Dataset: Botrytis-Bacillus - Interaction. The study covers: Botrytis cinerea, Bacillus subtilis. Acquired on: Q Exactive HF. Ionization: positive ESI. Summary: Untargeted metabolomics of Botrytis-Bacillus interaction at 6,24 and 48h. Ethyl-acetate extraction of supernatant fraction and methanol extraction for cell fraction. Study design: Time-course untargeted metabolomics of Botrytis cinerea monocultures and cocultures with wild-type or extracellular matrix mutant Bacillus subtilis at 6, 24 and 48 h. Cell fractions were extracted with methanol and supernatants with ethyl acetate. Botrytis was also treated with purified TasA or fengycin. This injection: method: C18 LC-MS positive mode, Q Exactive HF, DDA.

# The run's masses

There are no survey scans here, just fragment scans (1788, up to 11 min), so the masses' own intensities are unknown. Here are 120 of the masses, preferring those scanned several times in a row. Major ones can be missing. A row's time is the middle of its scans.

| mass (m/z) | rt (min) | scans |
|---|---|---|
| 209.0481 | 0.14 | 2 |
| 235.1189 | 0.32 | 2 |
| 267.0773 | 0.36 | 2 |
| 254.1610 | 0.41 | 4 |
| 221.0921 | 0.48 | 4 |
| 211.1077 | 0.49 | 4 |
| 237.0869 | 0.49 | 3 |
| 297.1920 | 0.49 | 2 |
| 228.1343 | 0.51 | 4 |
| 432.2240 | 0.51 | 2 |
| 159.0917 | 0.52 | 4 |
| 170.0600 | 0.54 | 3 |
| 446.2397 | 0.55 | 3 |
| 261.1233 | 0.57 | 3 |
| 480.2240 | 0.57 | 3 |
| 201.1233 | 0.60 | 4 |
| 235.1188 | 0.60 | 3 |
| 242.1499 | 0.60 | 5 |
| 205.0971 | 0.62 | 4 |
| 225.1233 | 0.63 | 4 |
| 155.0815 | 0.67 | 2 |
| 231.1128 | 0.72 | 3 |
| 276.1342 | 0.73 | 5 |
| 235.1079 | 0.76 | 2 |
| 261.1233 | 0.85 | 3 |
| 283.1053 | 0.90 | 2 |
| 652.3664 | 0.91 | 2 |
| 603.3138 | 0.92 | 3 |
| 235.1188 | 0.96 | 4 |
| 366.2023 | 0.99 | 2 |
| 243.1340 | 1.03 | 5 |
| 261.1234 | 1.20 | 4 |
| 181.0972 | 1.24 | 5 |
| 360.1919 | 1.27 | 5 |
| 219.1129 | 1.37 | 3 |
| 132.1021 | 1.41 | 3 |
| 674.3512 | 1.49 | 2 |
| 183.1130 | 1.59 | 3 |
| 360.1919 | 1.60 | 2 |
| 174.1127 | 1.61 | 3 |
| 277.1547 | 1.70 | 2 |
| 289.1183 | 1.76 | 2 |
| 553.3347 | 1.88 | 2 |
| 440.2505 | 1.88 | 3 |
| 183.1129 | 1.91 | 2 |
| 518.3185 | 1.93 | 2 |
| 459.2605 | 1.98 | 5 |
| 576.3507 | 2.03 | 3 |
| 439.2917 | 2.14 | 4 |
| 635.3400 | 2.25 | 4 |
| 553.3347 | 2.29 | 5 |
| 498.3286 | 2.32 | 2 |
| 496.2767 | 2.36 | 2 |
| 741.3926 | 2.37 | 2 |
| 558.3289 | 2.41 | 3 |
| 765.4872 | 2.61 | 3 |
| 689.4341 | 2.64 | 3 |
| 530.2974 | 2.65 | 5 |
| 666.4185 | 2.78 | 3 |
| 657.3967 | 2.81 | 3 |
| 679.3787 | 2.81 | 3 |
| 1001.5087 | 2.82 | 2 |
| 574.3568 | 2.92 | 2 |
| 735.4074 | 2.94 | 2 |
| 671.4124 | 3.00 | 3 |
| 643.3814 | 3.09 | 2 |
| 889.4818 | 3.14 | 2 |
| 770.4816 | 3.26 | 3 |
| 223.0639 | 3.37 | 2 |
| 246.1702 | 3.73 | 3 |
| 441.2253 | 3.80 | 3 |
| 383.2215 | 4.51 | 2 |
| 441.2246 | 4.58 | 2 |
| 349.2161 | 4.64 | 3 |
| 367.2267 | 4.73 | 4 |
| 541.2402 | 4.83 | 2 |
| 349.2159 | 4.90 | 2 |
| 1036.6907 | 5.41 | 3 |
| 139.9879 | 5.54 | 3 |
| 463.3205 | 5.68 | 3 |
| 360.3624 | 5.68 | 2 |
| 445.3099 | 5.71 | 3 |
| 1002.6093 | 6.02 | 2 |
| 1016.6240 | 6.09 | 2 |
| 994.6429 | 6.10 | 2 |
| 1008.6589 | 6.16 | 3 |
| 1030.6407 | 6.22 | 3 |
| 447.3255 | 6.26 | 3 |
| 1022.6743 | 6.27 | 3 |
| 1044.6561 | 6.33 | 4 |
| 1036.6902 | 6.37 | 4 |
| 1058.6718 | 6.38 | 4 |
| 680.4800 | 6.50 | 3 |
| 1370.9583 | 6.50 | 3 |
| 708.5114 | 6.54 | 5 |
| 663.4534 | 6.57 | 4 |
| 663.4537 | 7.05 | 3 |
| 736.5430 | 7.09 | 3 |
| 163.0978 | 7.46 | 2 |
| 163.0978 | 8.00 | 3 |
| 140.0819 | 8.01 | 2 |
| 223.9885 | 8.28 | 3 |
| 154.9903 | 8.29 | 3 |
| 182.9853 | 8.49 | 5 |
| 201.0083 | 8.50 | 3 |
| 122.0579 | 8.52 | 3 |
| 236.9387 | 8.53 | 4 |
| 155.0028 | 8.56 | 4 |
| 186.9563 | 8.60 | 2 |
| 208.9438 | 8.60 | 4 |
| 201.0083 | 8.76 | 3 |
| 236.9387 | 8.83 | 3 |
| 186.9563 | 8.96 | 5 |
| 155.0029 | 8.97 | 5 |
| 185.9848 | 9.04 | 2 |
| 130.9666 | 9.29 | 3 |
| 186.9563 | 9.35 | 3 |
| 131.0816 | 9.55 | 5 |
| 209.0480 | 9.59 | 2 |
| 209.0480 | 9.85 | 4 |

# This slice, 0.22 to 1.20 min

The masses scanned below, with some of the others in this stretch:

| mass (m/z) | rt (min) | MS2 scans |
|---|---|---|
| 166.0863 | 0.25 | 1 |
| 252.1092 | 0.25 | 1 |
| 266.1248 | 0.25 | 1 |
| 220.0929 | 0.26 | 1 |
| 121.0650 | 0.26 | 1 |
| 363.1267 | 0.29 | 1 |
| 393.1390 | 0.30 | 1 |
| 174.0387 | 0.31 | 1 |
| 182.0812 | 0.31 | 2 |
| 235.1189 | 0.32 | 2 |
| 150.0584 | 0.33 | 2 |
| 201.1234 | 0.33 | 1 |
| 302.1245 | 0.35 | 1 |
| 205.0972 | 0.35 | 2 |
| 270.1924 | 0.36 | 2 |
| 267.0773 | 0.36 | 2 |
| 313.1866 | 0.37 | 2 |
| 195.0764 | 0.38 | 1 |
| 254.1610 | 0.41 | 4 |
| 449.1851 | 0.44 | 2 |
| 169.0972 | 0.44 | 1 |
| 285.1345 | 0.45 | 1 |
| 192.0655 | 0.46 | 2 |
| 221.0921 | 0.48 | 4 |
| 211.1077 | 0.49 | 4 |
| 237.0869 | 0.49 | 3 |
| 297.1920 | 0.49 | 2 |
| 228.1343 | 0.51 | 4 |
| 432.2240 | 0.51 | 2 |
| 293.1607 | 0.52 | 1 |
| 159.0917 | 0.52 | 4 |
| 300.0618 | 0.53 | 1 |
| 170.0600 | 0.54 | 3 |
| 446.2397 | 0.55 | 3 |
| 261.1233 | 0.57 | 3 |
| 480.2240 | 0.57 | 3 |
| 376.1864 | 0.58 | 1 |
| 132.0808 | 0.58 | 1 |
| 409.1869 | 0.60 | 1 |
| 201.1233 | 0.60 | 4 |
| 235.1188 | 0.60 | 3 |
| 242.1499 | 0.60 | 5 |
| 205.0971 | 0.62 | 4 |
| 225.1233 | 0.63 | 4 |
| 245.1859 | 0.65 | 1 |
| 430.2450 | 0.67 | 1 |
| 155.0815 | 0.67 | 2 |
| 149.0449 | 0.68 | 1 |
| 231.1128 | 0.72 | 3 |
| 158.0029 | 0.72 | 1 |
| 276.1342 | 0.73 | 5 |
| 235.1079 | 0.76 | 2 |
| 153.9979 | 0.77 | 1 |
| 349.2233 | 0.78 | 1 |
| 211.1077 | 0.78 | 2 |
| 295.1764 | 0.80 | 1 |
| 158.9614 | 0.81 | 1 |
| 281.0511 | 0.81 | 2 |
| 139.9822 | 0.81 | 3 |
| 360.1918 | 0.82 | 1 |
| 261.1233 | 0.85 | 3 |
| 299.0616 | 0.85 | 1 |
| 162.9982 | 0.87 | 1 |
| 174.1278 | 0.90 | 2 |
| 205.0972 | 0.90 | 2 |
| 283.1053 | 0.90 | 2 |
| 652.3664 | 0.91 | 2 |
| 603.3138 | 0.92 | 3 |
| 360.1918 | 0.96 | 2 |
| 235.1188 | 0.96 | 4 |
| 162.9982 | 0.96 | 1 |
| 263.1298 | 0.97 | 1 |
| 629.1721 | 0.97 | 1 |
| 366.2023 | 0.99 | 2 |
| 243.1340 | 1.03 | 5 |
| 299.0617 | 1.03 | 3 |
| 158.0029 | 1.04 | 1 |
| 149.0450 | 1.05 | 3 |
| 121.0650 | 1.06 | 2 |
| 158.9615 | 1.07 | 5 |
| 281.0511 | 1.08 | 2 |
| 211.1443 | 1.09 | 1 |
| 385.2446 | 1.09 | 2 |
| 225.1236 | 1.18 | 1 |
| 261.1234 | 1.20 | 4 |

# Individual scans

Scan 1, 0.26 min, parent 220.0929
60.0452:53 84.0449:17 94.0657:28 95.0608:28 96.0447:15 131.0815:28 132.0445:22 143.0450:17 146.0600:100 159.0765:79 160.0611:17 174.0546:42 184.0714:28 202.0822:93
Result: Best ion formula, uncertain: C7H14N3O5+.
Peaks: 60.0452: C2H6NO+ (C5H8N2O4 lost); 84.0449: C4H6NO+ (C3H8N2O4 lost); 94.0657: C6H8N+ (CH6N2O5 lost); 95.0608: C5H7N2+ (C2H7NO5 lost); 96.0447: C5H6NO+ (C2H8N2O4 lost); 131.0815: C5H11N2O2+ (C2H3NO3 lost); 143.0450: C5H7N2O3+ (C2H7NO2 lost); 159.0765: C6H11N2O3+ (CH3NO2 lost); 160.0611: C6H10NO4+ (CH4N2O lost); 184.0714: C7H10N3O3+ (2 H2O lost); 202.0822: C7H12N3O4+ (H2O lost)

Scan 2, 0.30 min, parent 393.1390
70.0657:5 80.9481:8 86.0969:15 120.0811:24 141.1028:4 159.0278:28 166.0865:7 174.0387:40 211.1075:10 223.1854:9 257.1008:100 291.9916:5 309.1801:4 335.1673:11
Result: Fragments with one fitting formula: 120.0811 C8H10N+, 86.0969 C5H12N+. Possible markers: 120.0811 (phenylalanine immonium), 86.0969 (leucine or isoleucine immonium). Formula: undetermined. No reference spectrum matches.

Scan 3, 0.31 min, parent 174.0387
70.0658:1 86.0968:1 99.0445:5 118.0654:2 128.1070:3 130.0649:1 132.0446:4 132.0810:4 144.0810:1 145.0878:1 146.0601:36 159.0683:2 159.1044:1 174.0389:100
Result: The ion is C5H5N5NaO+. Another ion of the same compound would help confirm this.

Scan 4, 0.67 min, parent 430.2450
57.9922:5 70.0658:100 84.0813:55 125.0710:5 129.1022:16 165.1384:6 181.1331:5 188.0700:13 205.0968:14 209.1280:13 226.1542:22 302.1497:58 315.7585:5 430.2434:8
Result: [M+H]+ of C22H31N5O4; probably NCCCCC(N)C(=O)N1CCCC1C(=O)NC(Cc1c[nH]c2ccccc12)C(=O)O or a near isomer. Likely class: Carboxylic acids and derivatives.
Peaks: 57.9922: CNO2+; 70.0658: C4H8N+; 84.0813: C5H10N+; 125.0710: C6H9N2O+; 129.1022: C6H13N2O+; 165.1384: C10H17N2+; 181.1331: C10H17N2O+; 188.0700: C11H10NO2+; 205.0968: C11H13N2O2+; 209.1280: C11H17N2O2+; 302.1497: C16H20N3O3+ (C6H12N2O lost); 430.2434: precursor

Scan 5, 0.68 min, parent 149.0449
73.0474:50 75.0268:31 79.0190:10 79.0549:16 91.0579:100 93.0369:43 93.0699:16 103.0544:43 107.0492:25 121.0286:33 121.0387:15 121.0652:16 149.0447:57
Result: Fragments with one fitting formula: 79.0549 C6H7+. Formula: undetermined. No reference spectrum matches.

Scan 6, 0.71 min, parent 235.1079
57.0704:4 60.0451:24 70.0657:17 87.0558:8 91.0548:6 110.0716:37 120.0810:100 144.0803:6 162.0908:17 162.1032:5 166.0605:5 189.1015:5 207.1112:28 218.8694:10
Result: Tentatively CYCLO(-PHE-SER), O=C1NC(Cc2ccccc2)C(=O)NC1CO or a related isomer (C12H14N2O3, [M+H]+). Likely class: Carboxylic acids and derivatives.
Peaks: 57.0704: C4H9+ (C8H6N2O3 lost); 60.0451: C2H6NO+ (C10H9NO2 lost); 70.0657: C4H8N+ (C8H7NO3 lost); 87.0558: C3H7N2O+ (C9H8O2 lost); 91.0548: C7H7+ (C5H8N2O3 lost); 120.0810: C8H10N+ (C4H5NO3 lost); 144.0803: C10H10N+ (C2H5NO3 lost); 162.0908: C10H12NO+ (C2H3NO2 lost)

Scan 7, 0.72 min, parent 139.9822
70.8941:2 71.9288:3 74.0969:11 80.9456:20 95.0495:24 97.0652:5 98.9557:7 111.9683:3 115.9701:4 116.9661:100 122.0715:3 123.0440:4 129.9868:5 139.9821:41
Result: Reads as inorganic or metal-containing ion.

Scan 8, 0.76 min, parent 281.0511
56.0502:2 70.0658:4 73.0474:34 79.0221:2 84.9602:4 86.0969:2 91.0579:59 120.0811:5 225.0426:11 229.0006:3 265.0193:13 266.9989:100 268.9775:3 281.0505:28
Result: Reads as siloxane background ion.

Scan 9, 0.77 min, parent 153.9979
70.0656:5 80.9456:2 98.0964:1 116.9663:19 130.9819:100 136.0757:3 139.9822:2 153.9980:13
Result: Reads as inorganic or metal-containing ion.

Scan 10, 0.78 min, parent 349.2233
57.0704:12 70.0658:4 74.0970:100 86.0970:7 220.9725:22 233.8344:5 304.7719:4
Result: Fragments with one fitting formula: 86.0970 C5H12N+, 74.0970 C4H12N+, 57.0704 C4H9+. Formula candidates: C18H29N4O3+ 0.50. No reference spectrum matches.

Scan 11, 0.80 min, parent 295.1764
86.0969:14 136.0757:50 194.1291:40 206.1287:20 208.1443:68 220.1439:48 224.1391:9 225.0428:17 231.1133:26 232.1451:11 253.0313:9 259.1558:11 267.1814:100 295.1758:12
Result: Best ion formula, uncertain: C14H23N4O3+.
Peaks: 86.0969: C5H12N+; 136.0757: C8H10NO+ (C6H13N3O2 lost); 194.1291: C10H16N3O+ (C4H7NO2 lost); 206.1287: C11H16N3O+ (C3H7NO2 lost); 208.1443: C11H18N3O+ (C3H5NO2 lost); 220.1439: C12H18N3O+ (C2H5NO2 lost); 224.1391: C11H18N3O2+ (C3H5NO lost); 231.1133: C13H15N2O2+; 232.1451: C13H18N3O+ (CH5NO2 lost); 259.1558: C14H19N4O+ (2 H2O lost); 267.1814: C13H23N4O2+ (CO lost); 295.1758: precursor

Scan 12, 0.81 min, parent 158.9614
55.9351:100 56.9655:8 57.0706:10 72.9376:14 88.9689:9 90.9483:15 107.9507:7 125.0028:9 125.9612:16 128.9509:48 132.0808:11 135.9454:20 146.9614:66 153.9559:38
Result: Reads as salt cluster ion.

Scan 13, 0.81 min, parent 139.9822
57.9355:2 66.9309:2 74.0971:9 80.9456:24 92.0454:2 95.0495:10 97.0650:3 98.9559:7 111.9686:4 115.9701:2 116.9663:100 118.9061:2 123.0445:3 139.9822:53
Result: Reads as inorganic or metal-containing ion.

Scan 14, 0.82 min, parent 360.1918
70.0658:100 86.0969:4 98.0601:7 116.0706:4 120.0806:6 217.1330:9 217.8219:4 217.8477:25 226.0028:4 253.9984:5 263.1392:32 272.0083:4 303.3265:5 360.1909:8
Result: Tentatively Pro-Pro-Phe, O=C(O)C(Cc1ccccc1)NC(=O)C1CCCN1C(=O)C1CCCN1 or a related isomer (C19H25N3O4, [M+H]+). Likely class: Polypeptides.
Peaks: 70.0658: C4H8N+; 98.0601: C5H8NO+; 116.0706: C5H10NO2+; 120.0806: C8H10N+; 217.1330: C13H17N2O+ (C6H9NO3 lost); 263.1392: C14H19N2O3+ (C5H7NO lost); 360.1909: precursor

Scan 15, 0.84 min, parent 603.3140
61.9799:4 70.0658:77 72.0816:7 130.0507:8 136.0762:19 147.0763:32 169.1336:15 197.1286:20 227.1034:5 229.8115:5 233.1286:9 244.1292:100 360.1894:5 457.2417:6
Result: [M+H]+ of C29H42N6O8; probably CC(C)C(N)C(=O)N1CCCC1C(=O)NC(Cc1ccc(O)cc1)C(=O)N1CCCC1C(=O)NC(CCC(N)=O)C(=O)O or a near isomer. Likely class: Polypeptides.
Peaks: 70.0658: C4H8N+; 72.0816: C4H10N+; 130.0507: C5H8NO3+; 136.0762: C8H10NO+; 147.0763: C5H11N2O3+; 169.1336: C9H17N2O+; 197.1286: C10H17N2O2+; 227.1034: C10H15N2O4+; 233.1286: C13H17N2O2+; 244.1292: C10H18N3O4+; 457.2417: C19H33N6O7+ (C10H10O lost)

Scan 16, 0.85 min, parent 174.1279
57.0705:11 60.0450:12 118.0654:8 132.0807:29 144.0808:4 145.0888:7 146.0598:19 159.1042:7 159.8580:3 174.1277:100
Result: Tentatively 2,2,4-Trimethyl-1,2-dihydroquinoline, CC1=CC(C)(C)Nc2ccccc21 or a related isomer (C12H15N, [M+H]+).
Peaks: 57.0705: C4H9+ (C8H7N lost); 118.0654: C8H8N+ (C4H8 lost); 132.0807: C9H10N+ (C3H6 lost); 144.0808: C10H10N+ (C2H6 lost); 145.0888: C10H11N+•; 159.1042: C11H13N+•; 174.1277: precursor
Chance of each structure for C12H15N [M+H]+: 2,2,4-Trimethyl-1,2-dihydroquinoline, CC1=CC(C)(C)Nc2ccccc21 39%; 3-tert-butyl-1H-indole, CC(C)(C)c1c[nH]c2ccccc12 3%; something else 58%

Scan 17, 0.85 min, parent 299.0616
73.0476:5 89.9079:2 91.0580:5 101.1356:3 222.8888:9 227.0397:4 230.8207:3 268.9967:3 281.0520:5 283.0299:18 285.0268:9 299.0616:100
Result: Reads as metal adduct ion.

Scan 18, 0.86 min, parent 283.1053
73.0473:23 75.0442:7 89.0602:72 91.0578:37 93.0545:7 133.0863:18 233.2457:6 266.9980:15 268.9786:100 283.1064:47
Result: The ion is C14H16N2NaO3+. Another ion of the same compound would help confirm this. Much of the strong signal is not assigned to this ion.

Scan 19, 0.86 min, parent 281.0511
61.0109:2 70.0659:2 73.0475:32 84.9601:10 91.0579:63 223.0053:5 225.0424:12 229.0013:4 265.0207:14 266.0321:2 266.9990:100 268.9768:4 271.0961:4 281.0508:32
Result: Reads as siloxane background ion.

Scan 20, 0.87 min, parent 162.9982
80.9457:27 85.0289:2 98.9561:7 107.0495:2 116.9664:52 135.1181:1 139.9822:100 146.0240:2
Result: Reads as inorganic or metal-containing ion.

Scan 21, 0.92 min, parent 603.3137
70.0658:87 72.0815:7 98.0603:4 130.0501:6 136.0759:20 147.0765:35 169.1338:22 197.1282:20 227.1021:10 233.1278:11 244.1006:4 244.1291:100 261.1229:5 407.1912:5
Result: [M+H]+ of C29H42N6O8; probably CC(C)C(N)C(=O)N1CCCC1C(=O)NC(Cc1ccc(O)cc1)C(=O)N1CCCC1C(=O)NC(CCC(N)=O)C(=O)O or a near isomer. Likely class: Polypeptides.
Peaks: 70.0658: C4H8N+; 72.0815: C4H10N+; 98.0603: C5H8NO+; 130.0501: C5H8NO3+; 136.0759: C8H10NO+; 147.0765: C5H11N2O3+; 169.1338: C9H17N2O+; 197.1282: C10H17N2O2+; 233.1278: C11H15N5O+•; 244.1291: C10H18N3O4+

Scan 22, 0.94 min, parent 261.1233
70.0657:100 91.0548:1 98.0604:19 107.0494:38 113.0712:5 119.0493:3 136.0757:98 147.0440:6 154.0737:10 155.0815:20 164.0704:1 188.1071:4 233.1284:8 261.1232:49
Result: [M+H]+ of cyclo(tyrosyl-prolyl) (C14H16N2O3); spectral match. c1(O)ccc(CC2N=C(O)C3CCCN3C2=O)cc1. Compound class: Carboxylic acids and derivatives.
Peaks: 70.0657: C4H8N+ pyrrolinium (proline/pyrrolidine immonium); 98.0604: C5H8NO+ (C9H9NO2 lost); 107.0494: C7H7O+ hydroxybenzyl; 113.0712: C5H9N2O+ (C9H8O2 lost); 119.0493: C8H7O+ (C6H10N2O2 lost); 136.0757: C8H10NO+ tyrosine immonium; 147.0440: C9H7O2+ (C5H10N2O lost); 154.0737: C7H10N2O2+•; 155.0815: C7H11N2O2+ (C7H6O lost); 188.1071: C12H14NO+ (C2H3NO2 lost); 233.1284: C13H17N2O2+ (CO lost); 261.1232: precursor

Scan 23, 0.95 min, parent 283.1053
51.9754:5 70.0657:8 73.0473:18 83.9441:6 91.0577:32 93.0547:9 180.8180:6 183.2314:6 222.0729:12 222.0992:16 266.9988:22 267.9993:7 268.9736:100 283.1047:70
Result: Comes out with scan 22, and together they fit one molecule, C14H16N2O3, as [M+H]+ there and [M+Na]+ here. That would make the ion C14H16N2NaO3+.

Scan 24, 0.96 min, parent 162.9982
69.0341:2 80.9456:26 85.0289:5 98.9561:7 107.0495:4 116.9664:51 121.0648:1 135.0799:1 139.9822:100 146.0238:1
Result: Reads as inorganic or metal-containing ion.

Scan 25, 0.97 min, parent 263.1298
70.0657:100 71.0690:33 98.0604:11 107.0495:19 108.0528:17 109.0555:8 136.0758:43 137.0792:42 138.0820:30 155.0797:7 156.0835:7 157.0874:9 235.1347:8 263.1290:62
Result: Tentatively cyclo(tyrosyl-prolyl), O=C1NC(Cc2ccc(O)cc2)C(=O)N2CCCC12 or a related isomer (C14H16N2O3, [M+H]+). What was isolated is the M+2 isotope of that ion.

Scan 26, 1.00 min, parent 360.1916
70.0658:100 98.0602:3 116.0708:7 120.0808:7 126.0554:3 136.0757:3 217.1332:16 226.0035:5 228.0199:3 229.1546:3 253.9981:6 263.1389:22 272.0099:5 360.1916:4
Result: Tentatively Pro-Pro-Phe, O=C(O)C(Cc1ccccc1)NC(=O)C1CCCN1C(=O)C1CCCN1 or a related isomer (C19H25N3O4, [M+H]+). Likely class: Polypeptides.
Peaks: 70.0658: C4H8N+; 116.0708: C5H10NO2+; 120.0808: C8H10N+; 217.1332: C13H17N2O+ (C6H9NO3 lost); 263.1389: C14H19N2O3+ (C5H7NO lost); 360.1916: precursor

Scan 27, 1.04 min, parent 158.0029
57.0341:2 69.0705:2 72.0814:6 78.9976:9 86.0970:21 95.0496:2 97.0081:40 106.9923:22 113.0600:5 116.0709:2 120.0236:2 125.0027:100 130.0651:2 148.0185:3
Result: Formula: undetermined. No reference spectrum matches.

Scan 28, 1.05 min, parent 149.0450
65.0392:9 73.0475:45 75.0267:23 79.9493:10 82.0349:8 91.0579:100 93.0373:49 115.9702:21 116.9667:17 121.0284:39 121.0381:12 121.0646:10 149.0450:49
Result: Formula: undetermined. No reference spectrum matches.

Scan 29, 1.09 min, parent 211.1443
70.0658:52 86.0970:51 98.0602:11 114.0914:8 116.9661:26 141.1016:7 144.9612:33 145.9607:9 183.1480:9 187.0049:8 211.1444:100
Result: [M+H]+ of C11H18N2O2; probably Cyclo(proline-leucine), CC(C)CC1NC(=O)C2CCCN2C1=O or a near isomer. Likely class: Carboxylic acids and derivatives.
Peaks: 70.0658: C4H8N+ (C7H11NO2 lost); 86.0970: C5H12N+ (C6H7NO2 lost); 98.0602: C5H8NO+ (C6H11NO lost); 114.0914: C6H12NO+ (C5H7NO lost); 141.1016: C7H13N2O+ (C4H6O lost); 211.1444: precursor
Chance of each structure for C11H18N2O2 [M+H]+: Cyclo(proline-leucine), CC(C)CC1NC(=O)C2CCCN2C1=O 40%; something else 60%

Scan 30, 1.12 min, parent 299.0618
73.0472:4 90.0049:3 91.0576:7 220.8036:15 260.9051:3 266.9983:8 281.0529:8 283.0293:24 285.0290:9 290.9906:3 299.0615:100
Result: Reads as metal adduct ion.

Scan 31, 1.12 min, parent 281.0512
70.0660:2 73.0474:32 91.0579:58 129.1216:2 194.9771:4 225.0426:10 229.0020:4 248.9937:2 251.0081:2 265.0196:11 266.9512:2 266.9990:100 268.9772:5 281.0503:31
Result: Reads as siloxane background ion.

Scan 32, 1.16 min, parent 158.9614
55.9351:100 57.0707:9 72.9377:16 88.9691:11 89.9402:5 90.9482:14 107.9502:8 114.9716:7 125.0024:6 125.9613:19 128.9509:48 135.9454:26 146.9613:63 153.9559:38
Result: Reads as salt cluster ion.

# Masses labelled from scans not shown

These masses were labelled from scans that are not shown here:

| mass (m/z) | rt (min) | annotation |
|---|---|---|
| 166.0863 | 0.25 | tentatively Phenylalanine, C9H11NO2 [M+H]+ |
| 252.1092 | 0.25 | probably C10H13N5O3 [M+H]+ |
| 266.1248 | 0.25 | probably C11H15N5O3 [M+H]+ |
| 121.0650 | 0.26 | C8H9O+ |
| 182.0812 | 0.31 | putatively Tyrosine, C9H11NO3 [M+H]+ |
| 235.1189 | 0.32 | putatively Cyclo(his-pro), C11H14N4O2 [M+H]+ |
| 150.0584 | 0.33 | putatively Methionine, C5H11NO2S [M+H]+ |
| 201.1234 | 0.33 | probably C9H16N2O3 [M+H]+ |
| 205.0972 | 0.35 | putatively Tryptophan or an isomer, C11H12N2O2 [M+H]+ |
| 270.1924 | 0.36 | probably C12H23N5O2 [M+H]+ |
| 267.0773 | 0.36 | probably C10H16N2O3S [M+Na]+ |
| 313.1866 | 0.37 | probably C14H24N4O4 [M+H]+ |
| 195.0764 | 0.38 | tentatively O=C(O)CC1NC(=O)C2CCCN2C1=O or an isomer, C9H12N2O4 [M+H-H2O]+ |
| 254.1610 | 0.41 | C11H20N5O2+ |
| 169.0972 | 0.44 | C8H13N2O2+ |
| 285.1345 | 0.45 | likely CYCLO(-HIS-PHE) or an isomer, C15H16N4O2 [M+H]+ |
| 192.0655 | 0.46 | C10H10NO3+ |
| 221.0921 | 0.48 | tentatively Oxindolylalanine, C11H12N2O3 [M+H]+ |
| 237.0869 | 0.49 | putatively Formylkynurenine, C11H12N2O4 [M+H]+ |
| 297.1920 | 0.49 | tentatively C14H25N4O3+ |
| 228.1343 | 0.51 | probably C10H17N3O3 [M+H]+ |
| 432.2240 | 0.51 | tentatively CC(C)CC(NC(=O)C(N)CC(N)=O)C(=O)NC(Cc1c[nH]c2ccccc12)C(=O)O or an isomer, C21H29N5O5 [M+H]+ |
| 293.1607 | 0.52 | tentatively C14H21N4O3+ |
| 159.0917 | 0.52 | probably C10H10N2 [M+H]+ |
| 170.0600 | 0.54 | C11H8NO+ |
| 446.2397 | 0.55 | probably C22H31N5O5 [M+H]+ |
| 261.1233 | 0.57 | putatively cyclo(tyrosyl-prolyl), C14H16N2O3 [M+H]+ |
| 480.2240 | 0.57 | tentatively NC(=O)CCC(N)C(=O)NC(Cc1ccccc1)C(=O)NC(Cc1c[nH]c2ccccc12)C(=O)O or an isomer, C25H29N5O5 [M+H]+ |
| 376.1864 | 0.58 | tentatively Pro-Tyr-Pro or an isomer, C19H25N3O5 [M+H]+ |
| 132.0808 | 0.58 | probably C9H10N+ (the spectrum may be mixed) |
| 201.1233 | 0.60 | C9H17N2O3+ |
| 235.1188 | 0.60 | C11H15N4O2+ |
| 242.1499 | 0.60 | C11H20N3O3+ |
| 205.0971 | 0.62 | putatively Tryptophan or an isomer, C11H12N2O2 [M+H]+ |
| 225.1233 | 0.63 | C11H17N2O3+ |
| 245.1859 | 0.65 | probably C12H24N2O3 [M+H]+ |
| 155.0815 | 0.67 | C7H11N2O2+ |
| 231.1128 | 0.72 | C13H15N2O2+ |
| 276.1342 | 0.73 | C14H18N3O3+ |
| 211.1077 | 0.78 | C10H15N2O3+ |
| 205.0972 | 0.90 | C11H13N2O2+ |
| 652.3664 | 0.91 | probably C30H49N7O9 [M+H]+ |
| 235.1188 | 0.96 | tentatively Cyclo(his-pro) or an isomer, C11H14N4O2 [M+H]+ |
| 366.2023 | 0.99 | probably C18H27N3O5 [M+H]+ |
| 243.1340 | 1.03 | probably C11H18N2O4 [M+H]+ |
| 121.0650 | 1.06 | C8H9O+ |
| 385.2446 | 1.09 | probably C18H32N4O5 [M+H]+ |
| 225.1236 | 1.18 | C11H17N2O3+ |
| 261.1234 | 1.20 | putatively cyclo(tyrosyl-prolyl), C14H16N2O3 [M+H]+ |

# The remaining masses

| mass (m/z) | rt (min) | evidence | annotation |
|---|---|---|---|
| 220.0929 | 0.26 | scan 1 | tentatively C7H14N3O5+ |
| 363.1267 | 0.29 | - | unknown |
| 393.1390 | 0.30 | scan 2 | unknown |
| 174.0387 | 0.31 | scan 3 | probably C5H5N5NaO+ |
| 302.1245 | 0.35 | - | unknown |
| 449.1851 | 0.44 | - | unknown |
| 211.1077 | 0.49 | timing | probably [M+H-NH3]+ of the molecule that gives 228.1343 (C10H17N3O3) |
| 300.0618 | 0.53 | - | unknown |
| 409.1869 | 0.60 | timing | probably [2M+H]+ of the molecule that gives 205.0971 (putatively Tryptophan or an isomer) |
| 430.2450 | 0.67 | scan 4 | likely NCCCCC(N)C(=O)N1CCCC1C(=O)NC(Cc1c[nH]c2ccccc12)C(=O)O or an isomer, C22H31N5O4 [M+H]+ |
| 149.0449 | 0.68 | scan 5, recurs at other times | unknown (perhaps background, or a peak's tail) |
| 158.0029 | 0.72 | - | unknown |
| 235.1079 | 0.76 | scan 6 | tentatively CYCLO(-PHE-SER) or an isomer, C12H14N2O3 [M+H]+ |
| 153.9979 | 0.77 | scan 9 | probably an inorganic or metal-containing ion |
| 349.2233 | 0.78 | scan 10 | unknown |
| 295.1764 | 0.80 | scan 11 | tentatively C14H23N4O3+ |
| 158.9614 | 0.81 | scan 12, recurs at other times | probably a salt cluster ion (perhaps background, or a peak's tail) |
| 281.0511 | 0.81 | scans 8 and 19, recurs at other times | probably a siloxane background ion (perhaps background, or a peak's tail) |
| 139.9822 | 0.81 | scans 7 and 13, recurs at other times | probably an inorganic or metal-containing ion (perhaps background, or a peak's tail) |
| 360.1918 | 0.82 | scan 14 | tentatively Pro-Pro-Phe or an isomer, C19H25N3O4 [M+H]+ |
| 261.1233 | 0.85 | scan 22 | putatively cyclo(tyrosyl-prolyl), C14H16N2O3 [M+H]+ |
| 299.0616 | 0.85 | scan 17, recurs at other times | probably a metal adduct ion (perhaps background, or a peak's tail) |
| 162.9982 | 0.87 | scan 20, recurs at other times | probably an inorganic or metal-containing ion (perhaps background, or a peak's tail) |
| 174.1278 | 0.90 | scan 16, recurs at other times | tentatively 2,2,4-Trimethyl-1,2-dihydroquinoline or an isomer, C12H15N [M+H]+, usually a lab contaminant (perhaps background, or a peak's tail) |
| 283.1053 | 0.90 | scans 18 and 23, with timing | probably [M+Na]+ of the molecule that gives 261.1233 (putatively cyclo(tyrosyl-prolyl)) |
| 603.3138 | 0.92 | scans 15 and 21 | likely CC(C)C(N)C(=O)N1CCCC1C(=O)NC(Cc1ccc(O)cc1)C(=O)N1CCCC1C(=O)NC(CCC(N)=O)C(=O)O or an isomer, C29H42N6O8 [M+H]+ |
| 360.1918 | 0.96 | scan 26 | tentatively Pro-Pro-Phe or an isomer, C19H25N3O4 [M+H]+ |
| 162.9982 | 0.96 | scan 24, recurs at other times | probably an inorganic or metal-containing ion (perhaps background, or a peak's tail) |
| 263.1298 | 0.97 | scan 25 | perhaps an isotope peak of C14H17N2O3+ |
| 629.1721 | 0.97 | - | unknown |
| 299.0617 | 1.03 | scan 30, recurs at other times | probably a metal adduct ion (perhaps background, or a peak's tail) |
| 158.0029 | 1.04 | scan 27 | unknown |
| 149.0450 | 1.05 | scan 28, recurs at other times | unknown (perhaps background, or a peak's tail) |
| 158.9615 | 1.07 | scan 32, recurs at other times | probably a salt cluster ion (perhaps background, or a peak's tail) |
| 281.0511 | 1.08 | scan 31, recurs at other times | probably a siloxane background ion (perhaps background, or a peak's tail) |
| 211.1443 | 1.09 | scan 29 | likely Cyclo(proline-leucine) or an isomer, C11H18N2O2 [M+H]+ |

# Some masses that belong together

- At 0.51 min, 2 masses probably come from one molecule, C10H17N3O3: 228.1343 [M+H]+ and 211.1077 [M+H-NH3]+.
- At 0.62 min, 2 masses probably come from one molecule, putatively Tryptophan or an isomer (C11H12N2O2): 205.0971 [M+H]+ and 409.1869 [2M+H]+.
- At 0.85 min, 2 masses probably come from one molecule, putatively cyclo(tyrosyl-prolyl) (C14H16N2O3): 261.1233 [M+H]+ and 283.1053 [M+Na]+.